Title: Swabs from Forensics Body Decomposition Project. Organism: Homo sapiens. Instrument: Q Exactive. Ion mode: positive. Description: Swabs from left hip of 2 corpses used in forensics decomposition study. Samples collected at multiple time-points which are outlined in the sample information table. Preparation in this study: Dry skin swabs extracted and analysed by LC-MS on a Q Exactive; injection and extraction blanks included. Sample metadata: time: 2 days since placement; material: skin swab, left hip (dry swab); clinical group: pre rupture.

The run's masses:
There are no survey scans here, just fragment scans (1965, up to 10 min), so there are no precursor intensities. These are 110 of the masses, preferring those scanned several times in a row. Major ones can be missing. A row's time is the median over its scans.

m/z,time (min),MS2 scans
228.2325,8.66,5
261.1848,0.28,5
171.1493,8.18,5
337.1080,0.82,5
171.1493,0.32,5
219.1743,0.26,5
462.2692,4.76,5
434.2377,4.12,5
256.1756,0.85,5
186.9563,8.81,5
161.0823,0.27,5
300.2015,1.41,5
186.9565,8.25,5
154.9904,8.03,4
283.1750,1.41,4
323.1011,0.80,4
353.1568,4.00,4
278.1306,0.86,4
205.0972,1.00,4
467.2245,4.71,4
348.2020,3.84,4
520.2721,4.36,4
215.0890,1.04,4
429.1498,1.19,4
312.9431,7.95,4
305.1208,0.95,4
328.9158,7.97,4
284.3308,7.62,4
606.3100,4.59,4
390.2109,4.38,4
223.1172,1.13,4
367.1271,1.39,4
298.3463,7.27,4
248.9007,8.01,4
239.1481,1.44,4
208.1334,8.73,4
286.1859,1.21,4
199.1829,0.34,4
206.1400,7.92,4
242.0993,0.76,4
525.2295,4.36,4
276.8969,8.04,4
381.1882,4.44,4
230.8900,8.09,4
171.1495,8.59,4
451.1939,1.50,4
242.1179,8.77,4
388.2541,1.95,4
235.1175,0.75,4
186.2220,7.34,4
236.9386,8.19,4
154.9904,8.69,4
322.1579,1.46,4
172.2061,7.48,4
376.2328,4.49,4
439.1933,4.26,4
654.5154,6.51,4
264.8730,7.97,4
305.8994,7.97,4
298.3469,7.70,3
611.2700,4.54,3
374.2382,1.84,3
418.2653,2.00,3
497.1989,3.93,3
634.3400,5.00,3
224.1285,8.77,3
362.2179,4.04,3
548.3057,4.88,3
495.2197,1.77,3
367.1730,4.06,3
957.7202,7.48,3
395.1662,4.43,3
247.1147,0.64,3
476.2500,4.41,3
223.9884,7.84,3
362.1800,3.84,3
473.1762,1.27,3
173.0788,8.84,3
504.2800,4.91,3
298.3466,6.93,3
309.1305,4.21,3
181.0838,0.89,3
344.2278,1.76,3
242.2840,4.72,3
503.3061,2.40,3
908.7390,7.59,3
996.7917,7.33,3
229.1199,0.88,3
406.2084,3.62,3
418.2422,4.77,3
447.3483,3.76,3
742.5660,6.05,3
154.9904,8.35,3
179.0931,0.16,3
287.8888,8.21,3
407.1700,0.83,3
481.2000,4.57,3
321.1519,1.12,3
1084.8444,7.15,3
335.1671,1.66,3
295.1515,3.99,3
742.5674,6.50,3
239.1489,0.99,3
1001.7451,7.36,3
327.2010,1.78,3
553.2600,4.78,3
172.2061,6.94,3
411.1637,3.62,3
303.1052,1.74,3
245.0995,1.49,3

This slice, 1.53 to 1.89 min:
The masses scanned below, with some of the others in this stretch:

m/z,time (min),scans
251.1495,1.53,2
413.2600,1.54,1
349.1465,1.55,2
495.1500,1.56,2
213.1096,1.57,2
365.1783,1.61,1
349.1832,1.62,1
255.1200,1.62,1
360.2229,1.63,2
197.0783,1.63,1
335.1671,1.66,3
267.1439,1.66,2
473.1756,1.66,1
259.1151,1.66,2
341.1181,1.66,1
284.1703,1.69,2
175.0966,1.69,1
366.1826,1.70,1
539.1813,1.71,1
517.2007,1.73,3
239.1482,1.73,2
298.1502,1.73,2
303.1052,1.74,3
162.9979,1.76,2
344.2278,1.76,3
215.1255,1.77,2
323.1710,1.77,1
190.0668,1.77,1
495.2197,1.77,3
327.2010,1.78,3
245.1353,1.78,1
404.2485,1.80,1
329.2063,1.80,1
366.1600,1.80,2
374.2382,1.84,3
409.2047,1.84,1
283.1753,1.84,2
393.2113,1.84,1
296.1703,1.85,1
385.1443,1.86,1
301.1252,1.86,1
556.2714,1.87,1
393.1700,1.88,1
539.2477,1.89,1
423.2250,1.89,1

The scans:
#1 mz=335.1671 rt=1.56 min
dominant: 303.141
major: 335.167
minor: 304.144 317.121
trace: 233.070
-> Tentative composition C13H28NaO8+. This ion alone may not settle the call.
Peak assignments: 335.167 = C13H28NaO8+ precursor | 303.141 = C12H24NaO7+ (loss of CH4O)

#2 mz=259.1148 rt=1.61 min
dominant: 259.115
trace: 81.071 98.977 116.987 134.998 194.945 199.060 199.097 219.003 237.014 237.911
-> Tentative composition C10H20NaO6+.

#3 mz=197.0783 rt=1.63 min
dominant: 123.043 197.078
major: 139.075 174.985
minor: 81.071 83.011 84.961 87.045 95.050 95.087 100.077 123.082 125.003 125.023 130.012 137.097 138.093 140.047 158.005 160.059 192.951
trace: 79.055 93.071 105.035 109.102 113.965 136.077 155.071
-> Tentative composition C8H14NaO4+. A better scan would help confirm this.
Peak assignments: 197.078 = C8H14NaO4+ precursor | 155.071 = C8H11O3+ | 139.075 = C8H11O2+ | 123.043 = C7H7O2+ | 93.071 = C7H9+ | 87.045 = C4H7O2+ | 83.011 = C2H4NaO2+

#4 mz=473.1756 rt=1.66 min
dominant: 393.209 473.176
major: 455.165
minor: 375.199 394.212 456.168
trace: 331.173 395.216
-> Likely formula C16H35O12P ([M+Na]+, ion C16H35NaO12P+).
Structure candidates for C16H35O12P [M+Na]+, most likely first: 0.19 O=P(O)(O)OCCOCCOCCOCCOCCOCCOCCOCCO (in silico) | 0.81 something else
Peak assignments: 473.176 = C16H35NaO12P+ precursor | 455.165 = C16H33NaO11P+ (loss of H2O) | 393.209 = C16H34NaO9+ (loss of HPO3) | 375.199 = C16H32NaO8+ (loss of H3PO4)

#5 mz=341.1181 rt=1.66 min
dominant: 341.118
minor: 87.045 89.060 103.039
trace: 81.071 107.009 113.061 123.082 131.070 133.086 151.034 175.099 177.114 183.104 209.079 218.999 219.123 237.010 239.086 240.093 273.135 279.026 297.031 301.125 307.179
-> Small ions: 103.039 C4H7O3+, 89.060 C4H9O2+, 87.045 C4H7O2+, 81.071 C6H9+.

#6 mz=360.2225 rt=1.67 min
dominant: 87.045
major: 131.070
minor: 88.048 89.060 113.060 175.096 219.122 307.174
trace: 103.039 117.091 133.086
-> Small ions: 113.060 C6H9O2+, 89.060 C4H9O2+, 87.045 C4H7O2+.

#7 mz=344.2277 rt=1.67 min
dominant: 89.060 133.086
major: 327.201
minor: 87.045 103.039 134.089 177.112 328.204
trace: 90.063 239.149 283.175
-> [M+NH4]+ of C14H30O8, probably heptaethylene glycol, OCCOCCOCCOCCOCCOCCOCCO.
Structure candidates for C14H30O8 [M+NH4]+, most likely first: 0.82 heptaethylene glycol, OCCOCCOCCOCCOCCOCCOCCO | 0.18 something else
Peak assignments: 327.201 = C14H31O8+ (loss of NH3) | 103.039 = C4H7O3+ | 89.060 = C4H9O2+ from *CCOCCO | 87.045 = C4H7O2+

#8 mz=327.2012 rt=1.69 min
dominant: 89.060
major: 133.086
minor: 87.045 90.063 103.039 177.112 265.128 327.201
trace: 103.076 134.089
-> Appears at about the same time as scan 7, and the two masses fit one molecule, C14H30O8, as [M+NH4]+ there and [M+H]+ here. Best structure, with high confidence: heptaethylene glycol, OCCOCCOCCOCCOCCOCCOCCO (C14H30O8, [M+H]+).
Structure candidates for C14H30O8 [M+H]+, most likely first: 0.95 heptaethylene glycol, OCCOCCOCCOCCOCCOCCOCCO | 0.05 something else
Peak assignments: 327.201 = C14H31O8+ precursor | 265.128 = C11H21O7+ | 103.039 = C4H7O3+ | 89.060 = C4H9O2+ from *CCOCCO | 87.045 = C4H7O2+

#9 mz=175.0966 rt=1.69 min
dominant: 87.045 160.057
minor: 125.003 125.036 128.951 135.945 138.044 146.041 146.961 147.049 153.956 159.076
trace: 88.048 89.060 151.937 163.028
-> Likely formula C8H14O4 ([M+H]+, ion C8H15O4+). Much of the strong signal is not assigned to this ion.

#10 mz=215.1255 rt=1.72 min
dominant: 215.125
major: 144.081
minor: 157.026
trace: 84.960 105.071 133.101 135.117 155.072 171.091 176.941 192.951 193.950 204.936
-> Tentative composition C9H20NaO4+. This spectrum alone may not be enough to confirm it.

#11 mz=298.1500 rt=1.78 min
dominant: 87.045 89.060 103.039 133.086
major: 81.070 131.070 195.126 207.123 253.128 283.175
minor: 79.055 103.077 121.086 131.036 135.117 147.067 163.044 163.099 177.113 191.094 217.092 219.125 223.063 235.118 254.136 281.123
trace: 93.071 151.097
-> Formula candidates: C11H24NO8+, score 0.66. Under C11H24NO8+: assigned product ions: 281.123 C11H21O8+, 253.128 C10H21O7+, 235.118 C10H19O6+, 207.123 C9H19O5+, 151.097 C6H15O4+, 135.117 C10H15+, 131.070 C6H11O3+, 121.086 C5H13O3+, 103.039 C4H7O3+, 93.071 C7H9+, 89.060 C4H9O2+, 87.045 C4H7O2+, 81.070 C6H9+. Neutral losses: NH3 to 281.123, CH3NO to 253.128.

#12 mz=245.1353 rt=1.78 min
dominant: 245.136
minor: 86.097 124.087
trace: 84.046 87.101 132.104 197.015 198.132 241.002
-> Unassigned.

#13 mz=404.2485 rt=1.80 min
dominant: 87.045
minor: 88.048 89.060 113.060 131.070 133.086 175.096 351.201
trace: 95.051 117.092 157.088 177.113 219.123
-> Small ions: 113.060 C6H9O2+, 89.060 C4H9O2+, 87.045 C4H7O2+.

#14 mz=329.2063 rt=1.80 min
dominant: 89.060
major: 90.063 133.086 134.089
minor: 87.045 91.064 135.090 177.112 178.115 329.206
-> Small ions: 89.060 C4H9O2+, 87.045 C4H7O2+.

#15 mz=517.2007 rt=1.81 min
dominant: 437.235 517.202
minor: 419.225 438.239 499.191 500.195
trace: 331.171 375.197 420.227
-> Likely formula C18H39O13P ([M+Na]+, ion C18H39NaO13P+). Class: Organic phosphoric acids and derivatives.
Structure candidates for C18H39O13P [M+Na]+, most likely first: 0.16 O=P(O)(O)OCCOCCOCCOCCOCCOCCOCCOCCOCCO (in silico) | 0.84 something else
Peak assignments: 517.202 = C18H39NaO13P+ precursor | 499.191 = C18H37NaO12P+ (loss of H2O) | 437.235 = C18H38NaO10+ (loss of HPO3) | 419.225 = C18H36NaO9+ (loss of H3PO4)

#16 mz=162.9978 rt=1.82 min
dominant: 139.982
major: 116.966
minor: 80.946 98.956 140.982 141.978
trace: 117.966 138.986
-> Reads as inorganic or metal-containing ion.

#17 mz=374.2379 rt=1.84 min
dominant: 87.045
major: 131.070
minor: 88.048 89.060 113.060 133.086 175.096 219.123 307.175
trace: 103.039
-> Tentative composition C15H36NO9+.
Structure candidates for C15H32O9 [M+NH4]+, most likely first: 0.41 COC(O)COCCOCCOCCOCCOCCOCCO | 0.59 something else
Peak assignments: 307.175 = C14H27O7+ | 175.096 = C8H15O4+ | 131.070 = C6H11O3+ | 113.060 = C6H9O2+ | 89.060 = C4H9O2+ | 87.045 = C4H7O2+

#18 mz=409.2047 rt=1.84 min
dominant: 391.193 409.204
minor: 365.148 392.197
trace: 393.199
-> Neutral losses: H2O to 391.193.

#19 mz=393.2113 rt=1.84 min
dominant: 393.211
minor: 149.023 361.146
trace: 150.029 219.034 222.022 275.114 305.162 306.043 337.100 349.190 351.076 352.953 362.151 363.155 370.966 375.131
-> Tentative composition C16H34NaO9+. This ion alone may not settle the call.

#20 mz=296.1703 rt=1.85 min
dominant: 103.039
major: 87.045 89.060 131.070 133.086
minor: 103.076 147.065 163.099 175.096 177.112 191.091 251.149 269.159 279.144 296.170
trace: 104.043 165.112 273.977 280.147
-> Tentatively 1,4,7,10,13,16-hexaoxacyclooctadecan-2-one, O=C1COCCOCCOCCOCCOCCO1 (C12H22O7, [M+NH4]+).
Structure candidates for C12H22O7 [M+NH4]+, most likely first: 0.65 1,4,7,10,13,16-hexaoxacyclooctadecan-2-one, O=C1COCCOCCOCCOCCOCCO1 | 0.35 something else
Peak assignments: 296.170 = C12H26NO7+ precursor | 279.144 = C12H23O7+ (loss of NH3) | 269.159 = C11H25O7+ (loss of HCN) | 251.149 = C11H23O6+ (loss of CH3NO) | 191.091 = C8H15O5+ | 175.096 = C8H15O4+ | 147.065 = C6H11O4+ | 131.070 = C6H11O3+ | 103.076 = C5H11O2+ | 103.039 = C4H7O3+ | 89.060 = C4H9O2+ | 87.045 = C4H7O2+

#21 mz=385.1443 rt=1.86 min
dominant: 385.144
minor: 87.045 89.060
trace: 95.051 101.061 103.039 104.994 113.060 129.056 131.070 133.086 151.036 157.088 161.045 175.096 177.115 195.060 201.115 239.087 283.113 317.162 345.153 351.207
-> Formula candidates: C13H25N2O11+, score 0.11. Small ions: 113.060 C6H9O2+, 103.039 C4H7O3+, 89.060 C4H9O2+, 87.045 C4H7O2+.

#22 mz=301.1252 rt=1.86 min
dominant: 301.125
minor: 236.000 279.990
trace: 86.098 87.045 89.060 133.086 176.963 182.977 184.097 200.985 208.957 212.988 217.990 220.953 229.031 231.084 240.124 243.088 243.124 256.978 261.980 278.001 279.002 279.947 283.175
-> Appears at about the same time as scan 20, and the two masses fit one molecule, C12H22O7, as [M+NH4]+ there and [M+Na]+ here. So this ion is probably C12H22NaO7+.

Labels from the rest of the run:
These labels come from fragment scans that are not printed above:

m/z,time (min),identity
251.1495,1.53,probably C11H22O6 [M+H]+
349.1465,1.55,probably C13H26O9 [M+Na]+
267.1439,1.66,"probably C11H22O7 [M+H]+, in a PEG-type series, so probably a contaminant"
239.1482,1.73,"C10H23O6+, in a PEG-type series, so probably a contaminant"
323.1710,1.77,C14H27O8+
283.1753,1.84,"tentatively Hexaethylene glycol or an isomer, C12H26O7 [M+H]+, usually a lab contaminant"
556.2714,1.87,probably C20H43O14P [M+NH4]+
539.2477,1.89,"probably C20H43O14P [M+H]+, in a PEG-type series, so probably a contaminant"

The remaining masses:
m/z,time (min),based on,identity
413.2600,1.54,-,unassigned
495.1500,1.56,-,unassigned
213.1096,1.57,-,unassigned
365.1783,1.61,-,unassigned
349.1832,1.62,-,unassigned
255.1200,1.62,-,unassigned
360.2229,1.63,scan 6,unassigned
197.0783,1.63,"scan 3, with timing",probably [M+Na]+ of the molecule that gives 175.0966 (C8H14O4)
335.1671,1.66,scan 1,tentatively C13H28NaO8+
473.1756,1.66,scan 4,probably C16H35O12P [M+Na]+
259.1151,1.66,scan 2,tentatively C10H20NaO6+
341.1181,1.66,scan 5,unassigned
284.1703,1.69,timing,"probably [M+NH4]+ of the molecule that gives 267.1439 (C11H22O7), in a PEG-type series, so probably a contaminant"
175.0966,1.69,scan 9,probably C8H14O4 [M+H]+ (the spectrum may be mixed)
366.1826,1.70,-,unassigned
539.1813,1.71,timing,probably [M+2Na-H]+ of the molecule that gives 517.2007 (C18H39O13P)
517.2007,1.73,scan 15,probably C18H39O13P [M+Na]+
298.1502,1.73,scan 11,unassigned
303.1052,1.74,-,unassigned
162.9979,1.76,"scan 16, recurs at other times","probably an inorganic or metal-containing ion (perhaps background, or a peak's tail)"
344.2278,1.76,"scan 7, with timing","probably [M+NH4]+ of the molecule that gives 327.2010 (heptaethylene glycol), usually a lab contaminant"
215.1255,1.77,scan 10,tentatively C9H20NaO4+
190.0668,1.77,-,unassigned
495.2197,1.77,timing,probably [M+H]+ of the molecule that gives 517.2007 (C18H39O13P)
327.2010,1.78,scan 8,"heptaethylene glycol, C14H30O8 [M+H]+, usually a lab contaminant"
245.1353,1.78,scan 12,unassigned
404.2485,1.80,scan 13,unassigned
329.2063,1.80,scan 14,unassigned
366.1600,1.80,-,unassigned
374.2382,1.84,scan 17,tentatively C15H36NO9+
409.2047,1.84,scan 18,unassigned
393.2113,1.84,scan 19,tentatively C16H34NaO9+
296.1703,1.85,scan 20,"tentatively 1,4,7,10,13,16-hexaoxacyclooctadecan-2-one, C12H22O7 [M+NH4]+, usually a lab contaminant"
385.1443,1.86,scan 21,unassigned
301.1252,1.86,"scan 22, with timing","probably [M+Na]+ of the molecule that gives 296.1703 (tentatively 1,4,7,10,13,16-hexaoxacyclooctadecan-2-one), usually a lab contaminant"
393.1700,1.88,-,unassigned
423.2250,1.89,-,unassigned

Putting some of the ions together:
- At 1.66 min, 2 masses probably come from one molecule, C11H22O7, in a PEG-type series, so probably a contaminant: 267.1439 [M+H]+ and 284.1703 [M+NH4]+.
- At 1.69 min, 2 masses probably come from one molecule, C8H14O4: 175.0966 [M+H]+ and 197.0783 [M+Na]+.
- At 1.73 min, 3 masses probably come from one molecule, C18H39O13P: 517.2007 [M+Na]+, 495.2197 [M+H]+ and 539.1813 [M+2Na-H]+.
- At 1.78 min, 2 masses probably come from one molecule, heptaethylene glycol (C14H30O8), usually a lab contaminant: 327.2010 [M+H]+ and 344.2278 [M+NH4]+.
- At 1.85 min, 2 masses probably come from one molecule, tentatively 1,4,7,10,13,16-hexaoxacyclooctadecan-2-one (C12H22O7), usually a lab contaminant: 296.1703 [M+NH4]+ and 301.1252 [M+Na]+.